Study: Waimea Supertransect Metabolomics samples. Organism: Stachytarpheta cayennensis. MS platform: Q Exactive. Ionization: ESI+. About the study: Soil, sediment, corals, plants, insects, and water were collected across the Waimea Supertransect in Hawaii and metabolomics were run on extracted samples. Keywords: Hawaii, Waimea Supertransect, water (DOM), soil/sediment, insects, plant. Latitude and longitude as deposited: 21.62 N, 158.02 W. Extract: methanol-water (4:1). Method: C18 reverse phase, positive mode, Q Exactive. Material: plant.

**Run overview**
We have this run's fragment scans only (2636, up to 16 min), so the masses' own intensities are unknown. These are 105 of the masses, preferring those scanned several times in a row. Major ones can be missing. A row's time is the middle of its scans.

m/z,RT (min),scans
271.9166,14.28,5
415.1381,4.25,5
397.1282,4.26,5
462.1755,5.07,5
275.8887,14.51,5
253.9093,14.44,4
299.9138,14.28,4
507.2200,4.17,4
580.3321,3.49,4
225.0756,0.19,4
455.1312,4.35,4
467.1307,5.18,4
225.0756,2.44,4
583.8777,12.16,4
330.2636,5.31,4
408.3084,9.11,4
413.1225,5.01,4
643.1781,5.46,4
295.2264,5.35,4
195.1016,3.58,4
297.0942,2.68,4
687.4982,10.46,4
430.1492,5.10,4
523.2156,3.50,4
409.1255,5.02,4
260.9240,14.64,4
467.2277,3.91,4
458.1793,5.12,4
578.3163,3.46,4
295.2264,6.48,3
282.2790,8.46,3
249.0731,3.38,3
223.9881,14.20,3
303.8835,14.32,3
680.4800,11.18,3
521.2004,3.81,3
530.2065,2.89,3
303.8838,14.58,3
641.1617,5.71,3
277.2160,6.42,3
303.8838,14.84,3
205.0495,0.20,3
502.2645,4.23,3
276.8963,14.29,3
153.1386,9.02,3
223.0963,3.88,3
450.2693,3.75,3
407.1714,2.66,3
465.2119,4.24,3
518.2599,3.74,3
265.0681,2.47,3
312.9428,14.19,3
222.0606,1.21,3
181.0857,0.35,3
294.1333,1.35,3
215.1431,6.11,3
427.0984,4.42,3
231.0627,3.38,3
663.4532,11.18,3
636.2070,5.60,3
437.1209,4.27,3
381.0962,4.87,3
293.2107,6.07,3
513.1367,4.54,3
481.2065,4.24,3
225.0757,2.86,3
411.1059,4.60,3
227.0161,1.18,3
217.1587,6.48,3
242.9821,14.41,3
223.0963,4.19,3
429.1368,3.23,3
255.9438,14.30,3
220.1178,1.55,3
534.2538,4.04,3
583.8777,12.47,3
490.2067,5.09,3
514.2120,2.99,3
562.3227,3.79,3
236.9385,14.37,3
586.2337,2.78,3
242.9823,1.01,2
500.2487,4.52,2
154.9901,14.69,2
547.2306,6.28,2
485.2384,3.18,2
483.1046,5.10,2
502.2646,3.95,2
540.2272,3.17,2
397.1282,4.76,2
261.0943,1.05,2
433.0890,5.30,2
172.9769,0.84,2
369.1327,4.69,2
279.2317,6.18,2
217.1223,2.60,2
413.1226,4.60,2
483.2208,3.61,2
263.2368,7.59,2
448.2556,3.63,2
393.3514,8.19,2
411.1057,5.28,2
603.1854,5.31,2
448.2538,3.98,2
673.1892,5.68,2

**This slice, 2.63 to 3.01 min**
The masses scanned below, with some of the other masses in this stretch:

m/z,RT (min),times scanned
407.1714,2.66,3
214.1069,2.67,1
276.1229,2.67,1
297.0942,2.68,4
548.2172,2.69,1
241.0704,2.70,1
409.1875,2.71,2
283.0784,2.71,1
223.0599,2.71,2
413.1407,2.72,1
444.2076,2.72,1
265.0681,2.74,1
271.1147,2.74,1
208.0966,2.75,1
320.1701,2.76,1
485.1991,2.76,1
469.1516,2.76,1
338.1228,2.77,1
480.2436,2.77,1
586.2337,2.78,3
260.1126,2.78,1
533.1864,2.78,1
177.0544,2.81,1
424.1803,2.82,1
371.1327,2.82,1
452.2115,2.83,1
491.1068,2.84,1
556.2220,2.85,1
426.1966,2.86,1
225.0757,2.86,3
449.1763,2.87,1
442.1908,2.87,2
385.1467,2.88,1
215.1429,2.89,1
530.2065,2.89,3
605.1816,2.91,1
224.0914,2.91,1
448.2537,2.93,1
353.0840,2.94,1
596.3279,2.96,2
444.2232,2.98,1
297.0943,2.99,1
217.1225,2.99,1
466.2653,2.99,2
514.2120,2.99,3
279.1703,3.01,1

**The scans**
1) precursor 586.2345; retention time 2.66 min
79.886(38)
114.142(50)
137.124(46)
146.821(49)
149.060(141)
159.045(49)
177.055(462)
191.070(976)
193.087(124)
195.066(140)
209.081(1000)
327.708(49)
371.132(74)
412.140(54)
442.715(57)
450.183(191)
C23H40NO16+; most likely C23H36O16 as [M+NH4]+. No structure assigned. Estimated probability 0.95. Likely class: Prenol lipids.
Possible structures for C23H36O16 [M+NH4]+ (probability):
COC(=O)C1=COC(OC2OC(COC3OC(CO)C(O)C(O)C3O)C(O)C(O)C2O)C2C(C)(O)CCC12O, p=12%
COC(=O)C1=COC(OC2OC(COC3OC(CO)C(O)C(O)C3O)C(O)C(O)C2O)C2C(C)C(O)CC12O, p=6%
other, p=82%
Annotated peaks:
m/z 149.060 C9H9O2+
m/z 159.045 C10H7O2+
m/z 177.055 C10H9O3+
m/z 191.070 C11H11O3+
m/z 193.087 C11H13O3+
m/z 195.066 C10H11O4+
m/z 209.081 C11H13O4+
m/z 450.183 C15H32NO14+ (loss of C8H8O2)

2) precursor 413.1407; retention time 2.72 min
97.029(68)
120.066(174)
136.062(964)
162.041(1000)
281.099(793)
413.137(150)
[M+H]+ of C15H20N6O8, probably N6-Threonylcarbamoyladenosine, CC(O)C(NC(=O)Nc1ncnc2c1ncn2C1OC(CO)C(O)C1O)C(=O)O. Estimated probability 0.76. Likely class: Purine nucleosides.
Possible structures for C15H20N6O8 [M+H]+ (probability):
N6-Threonylcarbamoyladenosine, CC(O)C(NC(=O)Nc1ncnc2c1ncn2C1OC(CO)C(O)C1O)C(=O)O, p=76%
other, p=24%
Annotated peaks:
m/z 97.029 C5H5O2+
m/z 120.066 C4H10NO3+ (*NC(C(=O)O)C(C)O)
m/z 136.062 C5H6N5+ protonated adenine
m/z 281.099 C10H13N6O4+ (*n1cnc2c(NC(=O)NC(C(=O)O)C(C)O)ncnc21)

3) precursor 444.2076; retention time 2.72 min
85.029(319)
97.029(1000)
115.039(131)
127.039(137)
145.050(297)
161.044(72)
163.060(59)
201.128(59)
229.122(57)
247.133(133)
C17H34NO12+; most likely C17H30O12 as [M+NH4]+. No structure assigned. Estimated probability 0.93.
Annotated peaks:
m/z 85.029 C4H5O2+
m/z 97.029 C5H5O2+
m/z 115.039 C5H7O3+
m/z 127.039 C6H7O3+
m/z 145.050 C6H9O4+
m/z 161.044 C6H9O5+
m/z 163.060 C6H11O5+
m/z 201.128 C14H17O+
m/z 229.122 C15H17O2+
m/z 247.133 C15H19O3+

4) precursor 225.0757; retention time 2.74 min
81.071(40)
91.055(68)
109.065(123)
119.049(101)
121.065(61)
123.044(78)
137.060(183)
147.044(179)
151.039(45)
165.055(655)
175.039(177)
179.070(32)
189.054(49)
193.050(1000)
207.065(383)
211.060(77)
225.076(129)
Composition C11H13O5+; not identified further. Estimated probability 1.00.
Annotated peaks:
m/z 81.071 C6H9+ (loss of C5H4O5)
m/z 91.055 C7H7+ (loss of C4H6O5)
m/z 109.065 C7H9O+ (loss of C4H4O4)
m/z 119.049 C8H7O+ (loss of C3H6O4)
m/z 121.065 C8H9O+ (loss of C3H4O4)
m/z 123.044 C7H7O2+ (loss of C4H6O3)
m/z 137.060 C8H9O2+ (loss of C3H4O3)
m/z 147.044 C9H7O2+ (loss of C2H6O3)
m/z 151.039 C8H7O3+ (loss of C3H6O2)
m/z 165.055 C9H9O3+ (loss of C2H4O2)
m/z 175.039 C10H7O3+
m/z 189.054 C11H9O3+ (loss of 2 H2O)
m/z 193.050 C10H9O4+ (loss of CH4O)
m/z 207.065 C11H11O4+ (loss of H2O)
m/z 211.060 C10H11O5+ (loss of CH2)
m/z 225.076 C11H13O5+ precursor

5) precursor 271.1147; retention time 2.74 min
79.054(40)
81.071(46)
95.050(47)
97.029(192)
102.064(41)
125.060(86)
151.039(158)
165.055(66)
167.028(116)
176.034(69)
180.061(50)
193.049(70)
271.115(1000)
Tentative composition C11H20NaO6+. Another ion of the same compound would help confirm this. Estimated probability 0.86.
Annotated peaks:
m/z 79.054 C6H7+
m/z 81.071 C6H9+ (loss of C5H11NaO6)
m/z 95.050 C6H7O+
m/z 97.029 C5H5O2+
m/z 125.060 C7H9O2+
m/z 151.039 C8H7O3+
m/z 165.055 C9H9O3+
m/z 271.115 C11H20NaO6+ precursor

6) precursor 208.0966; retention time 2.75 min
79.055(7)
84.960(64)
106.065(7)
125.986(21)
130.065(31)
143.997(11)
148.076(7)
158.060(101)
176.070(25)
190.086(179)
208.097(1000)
Composition C11H14NO3+; not identified further. Estimated probability 1.00.
Annotated peaks:
m/z 130.065 C9H8N+ (loss of C2H6O3)
m/z 158.060 C10H8NO+
m/z 176.070 C10H10NO2+ (loss of CH4O)
m/z 190.086 C11H12NO2+ (loss of H2O)
m/z 208.097 C11H14NO3+ precursor

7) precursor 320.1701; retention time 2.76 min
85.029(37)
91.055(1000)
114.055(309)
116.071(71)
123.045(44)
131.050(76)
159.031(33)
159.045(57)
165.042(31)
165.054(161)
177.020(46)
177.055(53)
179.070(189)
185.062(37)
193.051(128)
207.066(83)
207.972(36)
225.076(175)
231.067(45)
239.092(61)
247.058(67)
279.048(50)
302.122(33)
Tentative composition C14H26NO7+. Another ion of the same compound would help confirm this. Estimated probability 0.57.
Annotated peaks:
m/z 91.055 C7H7+
m/z 123.045 C7H7O2+
m/z 131.050 C9H7O+
m/z 159.045 C10H7O2+
m/z 165.054 C9H9O3+
m/z 207.066 C11H11O4+
m/z 225.076 C11H13O5+
m/z 239.092 C12H15O5+

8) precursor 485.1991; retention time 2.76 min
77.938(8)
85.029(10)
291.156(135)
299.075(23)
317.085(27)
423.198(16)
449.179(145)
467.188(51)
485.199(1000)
C21H34NaO11+; most likely C21H34O11 as [M+Na]+. No structure assigned. Estimated probability 0.73.
Annotated peaks:
m/z 85.029 C4H5O2+
m/z 299.075 C11H16NaO8+ (loss of C10H18O3)
m/z 317.085 C11H18NaO9+ (loss of C10H16O2)
m/z 467.188 C21H32NaO10+ (loss of H2O)
m/z 485.199 C21H34NaO11+ precursor

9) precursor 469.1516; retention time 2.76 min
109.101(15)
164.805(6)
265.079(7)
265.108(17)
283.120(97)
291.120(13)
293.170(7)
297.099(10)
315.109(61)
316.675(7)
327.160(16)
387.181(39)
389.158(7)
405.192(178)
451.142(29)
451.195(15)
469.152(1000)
Precursor loses H2O to 451.142. Low-mass fragments fit 109.101 C8H13+. No formula scored well. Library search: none.

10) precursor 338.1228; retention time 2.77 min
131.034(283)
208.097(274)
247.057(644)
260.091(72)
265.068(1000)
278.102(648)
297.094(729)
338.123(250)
Precursor loses C2H4O2 to 278.102. Low-mass fragments fit 131.034 C5H7O4+. No formula scored well. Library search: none.

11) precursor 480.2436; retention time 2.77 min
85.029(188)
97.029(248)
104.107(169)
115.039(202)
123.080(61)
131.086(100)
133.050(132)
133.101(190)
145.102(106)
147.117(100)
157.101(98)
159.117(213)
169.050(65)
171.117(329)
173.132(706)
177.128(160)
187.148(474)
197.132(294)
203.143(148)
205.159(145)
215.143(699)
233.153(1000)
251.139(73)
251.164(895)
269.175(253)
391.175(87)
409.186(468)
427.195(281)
Appears at about the same time as scan 8, and together they fit one molecule, C21H34O11, as [M+Na]+ there and [M+NH4]+ here. So this ion is probably C21H38NO11+.
Annotated peaks:
m/z 85.029 C4H5O2+
m/z 97.029 C5H5O2+
m/z 115.039 C5H7O3+
m/z 123.080 C8H11O+
m/z 131.086 C10H11+
m/z 133.050 C5H9O4+
m/z 133.101 C10H13+
m/z 145.102 C11H13+
m/z 147.117 C11H15+
m/z 157.101 C12H13+
m/z 159.117 C12H15+
m/z 169.050 C8H9O4+
m/z 171.117 C13H15+
m/z 173.132 C13H17+
m/z 177.128 C12H17O+
m/z 187.148 C14H19+
m/z 197.132 C15H17+
m/z 203.143 C14H19O+
m/z 205.159 C14H21O+
m/z 215.143 C15H19O+
m/z 233.153 C15H21O2+
m/z 251.164 C15H23O3+
m/z 269.175 C15H25O4+
m/z 391.175 C21H27O7+
m/z 409.186 C21H29O8+

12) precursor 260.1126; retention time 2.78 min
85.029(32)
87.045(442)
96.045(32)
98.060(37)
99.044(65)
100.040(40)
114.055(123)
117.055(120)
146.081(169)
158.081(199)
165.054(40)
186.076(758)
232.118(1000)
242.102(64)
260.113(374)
Composition C11H18NO6+; not identified further. Estimated probability 0.99.
Annotated peaks:
m/z 87.045 C4H7O2+ (loss of C7H11NO4)
m/z 99.044 C5H7O2+ (loss of C6H11NO4)
m/z 114.055 C5H8NO2+ (loss of C6H10O4)
m/z 117.055 C5H9O3+ (loss of C6H9NO3)
m/z 146.081 C6H12NO3+ (loss of C5H6O3)
m/z 158.081 C7H12NO3+ (loss of C4H6O3)
m/z 165.054 C9H9O3+
m/z 186.076 C8H12NO4+ (loss of C3H6O2)
m/z 232.118 C10H18NO5+ (loss of CO)
m/z 242.102 C11H16NO5+ (loss of H2O)
m/z 260.113 C11H18NO6+ precursor

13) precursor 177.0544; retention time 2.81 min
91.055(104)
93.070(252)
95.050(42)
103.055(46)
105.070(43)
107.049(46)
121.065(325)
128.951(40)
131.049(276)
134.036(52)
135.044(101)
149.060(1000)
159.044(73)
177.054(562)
Composition C10H9O3+; not identified further. Estimated probability 1.00. Likely class: Benzofurans.
Annotated peaks:
m/z 91.055 C7H7+ (loss of C3H2O3)
m/z 93.070 C7H9+ (loss of C3O3)
m/z 95.050 C6H7O+ (loss of C4H2O2)
m/z 103.055 C8H7+ (loss of C2H2O3)
m/z 105.070 C8H9+ (loss of C2O3)
m/z 107.049 C7H7O+ (loss of C3H2O2)
m/z 121.065 C8H9O+ (loss of C2O2)
m/z 131.049 C9H7O+ (loss of CH2O2)
m/z 135.044 C8H7O2+ (loss of C2H2O)
m/z 149.060 C9H9O2+ (loss of CO)
m/z 159.044 C10H7O2+ (loss of H2O)
m/z 177.054 C10H9O3+ precursor

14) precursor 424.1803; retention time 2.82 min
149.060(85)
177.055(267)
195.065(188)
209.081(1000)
C17H30NO11+; most likely C17H26O11 as [M+NH4]+. No structure assigned. Estimated probability 0.99. Likely class: Prenol lipids.
Possible structures for C17H26O11 [M+NH4]+ (probability):
Ipolamiide, COC(=O)C1=COC(OC2OC(CO)C(O)C(O)C2O)C2C(C)(O)CCC12O, p=29%
5,9-epi-penstemoside, COC(=O)C1=COC(OC2OC(CO)C(O)C(O)C2O)C2C(C)CC(O)C12O, p=6%
Shanzhiside methyl ester, COC(=O)C1=COC(OC2OC(CO)C(O)C(O)C2O)C2C1C(O)CC2(C)O, p=6%
other, p=59%
Annotated peaks:
m/z 149.060 C9H9O2+
m/z 177.055 C10H9O3+
m/z 195.065 C10H11O4+
m/z 209.081 C11H13O4+

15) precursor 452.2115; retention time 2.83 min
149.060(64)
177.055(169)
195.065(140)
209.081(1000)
Tentatively 7-O-Ethylmorroniside, CCOC1CC2C(C(=O)OC)=COC(OC3OC(CO)C(O)C(O)C3O)C2C(C)O1 or a related isomer (C19H30O11, [M+NH4]+). Estimated probability 0.51. Likely class: Prenol lipids.
Possible structures for C19H30O11 [M+NH4]+ (probability):
7-O-Ethylmorroniside, CCOC1CC2C(C(=O)OC)=COC(OC3OC(CO)C(O)C(O)C3O)C2C(C)O1, p=36%
Secologanin dimethyl acetal, C=CC1C(OC2OC(CO)C(O)C(O)C2O)OC=C(C(=O)OC)C1CC(OC)OC, p=4%
CCOC1CC(C)(O)C2C(OC3OC(CO)C(O)C(O)C3O)OC=C(C(=O)OC)C12 (in silico), p=4%
CCOC1(C)CC(O)C2C(C(=O)OC)=COC(OC3OC(CO)C(O)C(O)C3O)C21 (in silico), p=3%
other, p=53%
Annotated peaks:
m/z 149.060 C9H9O2+
m/z 177.055 C10H9O3+
m/z 195.065 C10H11O4+
m/z 209.081 C11H13O4+

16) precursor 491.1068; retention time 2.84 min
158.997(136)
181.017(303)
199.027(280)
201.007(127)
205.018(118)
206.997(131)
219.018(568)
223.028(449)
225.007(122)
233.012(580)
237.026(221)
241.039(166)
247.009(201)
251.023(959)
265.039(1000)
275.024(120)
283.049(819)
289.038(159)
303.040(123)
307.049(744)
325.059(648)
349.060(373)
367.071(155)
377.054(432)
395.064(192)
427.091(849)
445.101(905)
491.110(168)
Likely metal adduct ion. Estimated probability 0.52.

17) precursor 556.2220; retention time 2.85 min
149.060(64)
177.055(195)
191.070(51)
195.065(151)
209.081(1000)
C22H38NO15+; most likely C22H34O15 as [M+NH4]+. No structure assigned. Estimated probability 0.98. Likely class: Prenol lipids.
Annotated peaks:
m/z 149.060 C9H9O2+
m/z 177.055 C10H9O3+
m/z 191.070 C11H11O3+
m/z 195.065 C10H11O4+
m/z 209.081 C11H13O4+

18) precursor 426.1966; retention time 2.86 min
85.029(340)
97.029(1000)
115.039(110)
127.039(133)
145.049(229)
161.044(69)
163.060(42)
C17H32NO11+; most likely C17H28O11 as [M+NH4]+. No structure assigned. Estimated probability 0.97.
Annotated peaks:
m/z 85.029 C4H5O2+
m/z 97.029 C5H5O2+
m/z 115.039 C5H7O3+
m/z 127.039 C6H7O3+
m/z 145.049 C6H9O4+
m/z 161.044 C6H9O5+
m/z 163.060 C6H11O5+

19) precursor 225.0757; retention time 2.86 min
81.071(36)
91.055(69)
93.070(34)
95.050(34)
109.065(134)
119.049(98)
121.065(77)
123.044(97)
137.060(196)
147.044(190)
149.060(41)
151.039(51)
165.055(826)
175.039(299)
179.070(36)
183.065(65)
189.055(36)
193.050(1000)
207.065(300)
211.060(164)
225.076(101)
Composition C11H13O5+; not identified further. Estimated probability 1.00.
Annotated peaks:
m/z 91.055 C7H7+ (loss of C4H6O5)
m/z 109.065 C7H9O+ (loss of C4H4O4)
m/z 119.049 C8H7O+ (loss of C3H6O4)
m/z 121.065 C8H9O+ (loss of C3H4O4)
m/z 123.044 C7H7O2+ (loss of C4H6O3)
m/z 137.060 C8H9O2+ (loss of C3H4O3)
m/z 147.044 C9H7O2+ (loss of C2H6O3)
m/z 149.060 C9H9O2+ (loss of C2H4O3)
m/z 151.039 C8H7O3+ (loss of C3H6O2)
m/z 165.055 C9H9O3+ (loss of C2H4O2)
m/z 175.039 C10H7O3+
m/z 183.065 C9H11O4+ (loss of C2H2O)
m/z 193.050 C10H9O4+ (loss of CH4O)
m/z 207.065 C11H11O4+ (loss of H2O)
m/z 211.060 C10H11O5+ (loss of CH2)
m/z 225.076 C11H13O5+ precursor

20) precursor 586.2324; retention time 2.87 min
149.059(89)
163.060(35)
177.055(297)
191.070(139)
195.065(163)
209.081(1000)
C23H40NO16+; most likely C23H36O16 as [M+NH4]+. No structure assigned. Estimated probability 0.99. Likely class: Prenol lipids.
Possible structures for C23H36O16 [M+NH4]+ (probability):
COC(=O)C1=COC(OC2OC(COC3OC(CO)C(O)C(O)C3O)C(O)C(O)C2O)C2C(C)(O)CCC12O, p=12%
COC(=O)C1=COC(OC2OC(COC3OC(CO)C(O)C(O)C3O)C(O)C(O)C2O)C2C(C)C(O)CC12O, p=6%
other, p=82%
Annotated peaks:
m/z 149.059 C9H9O2+
m/z 177.055 C10H9O3+
m/z 191.070 C11H11O3+
m/z 195.065 C10H11O4+
m/z 209.081 C11H13O4+

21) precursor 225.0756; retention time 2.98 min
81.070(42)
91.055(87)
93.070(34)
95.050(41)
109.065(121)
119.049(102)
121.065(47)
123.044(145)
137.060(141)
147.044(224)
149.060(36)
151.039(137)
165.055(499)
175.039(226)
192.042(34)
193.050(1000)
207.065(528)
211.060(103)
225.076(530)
Composition C11H13O5+; not identified further. Estimated probability 1.00.
Annotated peaks:
m/z 81.070 C6H9+ (loss of C5H4O5)
m/z 91.055 C7H7+ (loss of C4H6O5)
m/z 95.050 C6H7O+ (loss of C5H6O4)
m/z 109.065 C7H9O+ (loss of C4H4O4)
m/z 119.049 C8H7O+ (loss of C3H6O4)
m/z 121.065 C8H9O+ (loss of C3H4O4)
m/z 123.044 C7H7O2+ (loss of C4H6O3)
m/z 137.060 C8H9O2+ (loss of C3H4O3)
m/z 147.044 C9H7O2+ (loss of C2H6O3)
m/z 151.039 C8H7O3+ (loss of C3H6O2)
m/z 165.055 C9H9O3+ (loss of C2H4O2)
m/z 175.039 C10H7O3+
m/z 193.050 C10H9O4+ (loss of CH4O)
m/z 207.065 C11H11O4+ (loss of H2O)
m/z 211.060 C10H11O5+ (loss of CH2)
m/z 225.076 C11H13O5+ precursor

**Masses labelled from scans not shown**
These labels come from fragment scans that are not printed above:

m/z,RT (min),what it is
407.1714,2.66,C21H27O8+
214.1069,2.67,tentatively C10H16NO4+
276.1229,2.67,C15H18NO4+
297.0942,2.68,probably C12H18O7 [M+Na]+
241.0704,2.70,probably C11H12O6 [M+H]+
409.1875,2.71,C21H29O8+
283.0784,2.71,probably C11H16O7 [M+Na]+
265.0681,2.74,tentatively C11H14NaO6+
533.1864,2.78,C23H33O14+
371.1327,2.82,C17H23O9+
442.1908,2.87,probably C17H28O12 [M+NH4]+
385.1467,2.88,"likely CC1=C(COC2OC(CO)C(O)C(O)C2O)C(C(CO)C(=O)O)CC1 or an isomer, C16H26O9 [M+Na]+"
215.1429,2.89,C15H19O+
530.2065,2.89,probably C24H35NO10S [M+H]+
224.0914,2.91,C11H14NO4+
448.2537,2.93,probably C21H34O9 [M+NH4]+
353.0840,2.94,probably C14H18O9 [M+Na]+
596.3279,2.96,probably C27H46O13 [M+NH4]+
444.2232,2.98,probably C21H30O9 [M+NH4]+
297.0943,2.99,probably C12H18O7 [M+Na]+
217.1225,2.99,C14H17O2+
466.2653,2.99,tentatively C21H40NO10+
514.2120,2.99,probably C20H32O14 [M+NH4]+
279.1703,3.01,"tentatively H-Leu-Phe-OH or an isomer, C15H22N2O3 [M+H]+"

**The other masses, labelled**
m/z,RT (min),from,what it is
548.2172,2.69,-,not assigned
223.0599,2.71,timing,probably [M+H-H2O]+ of the molecule that gives 241.0704 (C11H12O6)
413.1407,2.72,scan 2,"likely N6-Threonylcarbamoyladenosine, C15H20N6O8 [M+H]+"
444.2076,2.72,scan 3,probably C17H30O12 [M+NH4]+
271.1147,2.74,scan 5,tentatively C11H20NaO6+
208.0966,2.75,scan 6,C11H14NO3+
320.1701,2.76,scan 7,tentatively C14H26NO7+
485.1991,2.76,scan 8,probably C21H34O11 [M+Na]+
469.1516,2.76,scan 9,not assigned
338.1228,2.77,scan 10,not assigned
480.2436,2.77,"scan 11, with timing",probably [M+NH4]+ of the molecule that gives 485.1991 (C21H34O11)
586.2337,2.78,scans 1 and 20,probably C23H36O16 [M+NH4]+
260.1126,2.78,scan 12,C11H18NO6+
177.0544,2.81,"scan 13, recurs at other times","C10H9O3+ (perhaps background, or a peak's tail)"
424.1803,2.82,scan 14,probably C17H26O11 [M+NH4]+
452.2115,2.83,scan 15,"tentatively 7-O-Ethylmorroniside or an isomer, C19H30O11 [M+NH4]+"
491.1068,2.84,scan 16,probably a metal adduct ion
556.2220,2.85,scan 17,probably C22H34O15 [M+NH4]+
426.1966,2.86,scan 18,probably C17H28O11 [M+NH4]+
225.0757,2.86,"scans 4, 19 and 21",C11H13O5+
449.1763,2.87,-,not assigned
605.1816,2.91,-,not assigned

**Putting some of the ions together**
- At 2.70 min, 2 masses probably come from one molecule, C11H12O6: 241.0704 [M+H]+ and 223.0599 [M+H-H2O]+.
- At 2.76 min, 2 masses probably come from one molecule, C21H34O11: 485.1991 [M+Na]+ and 480.2436 [M+NH4]+.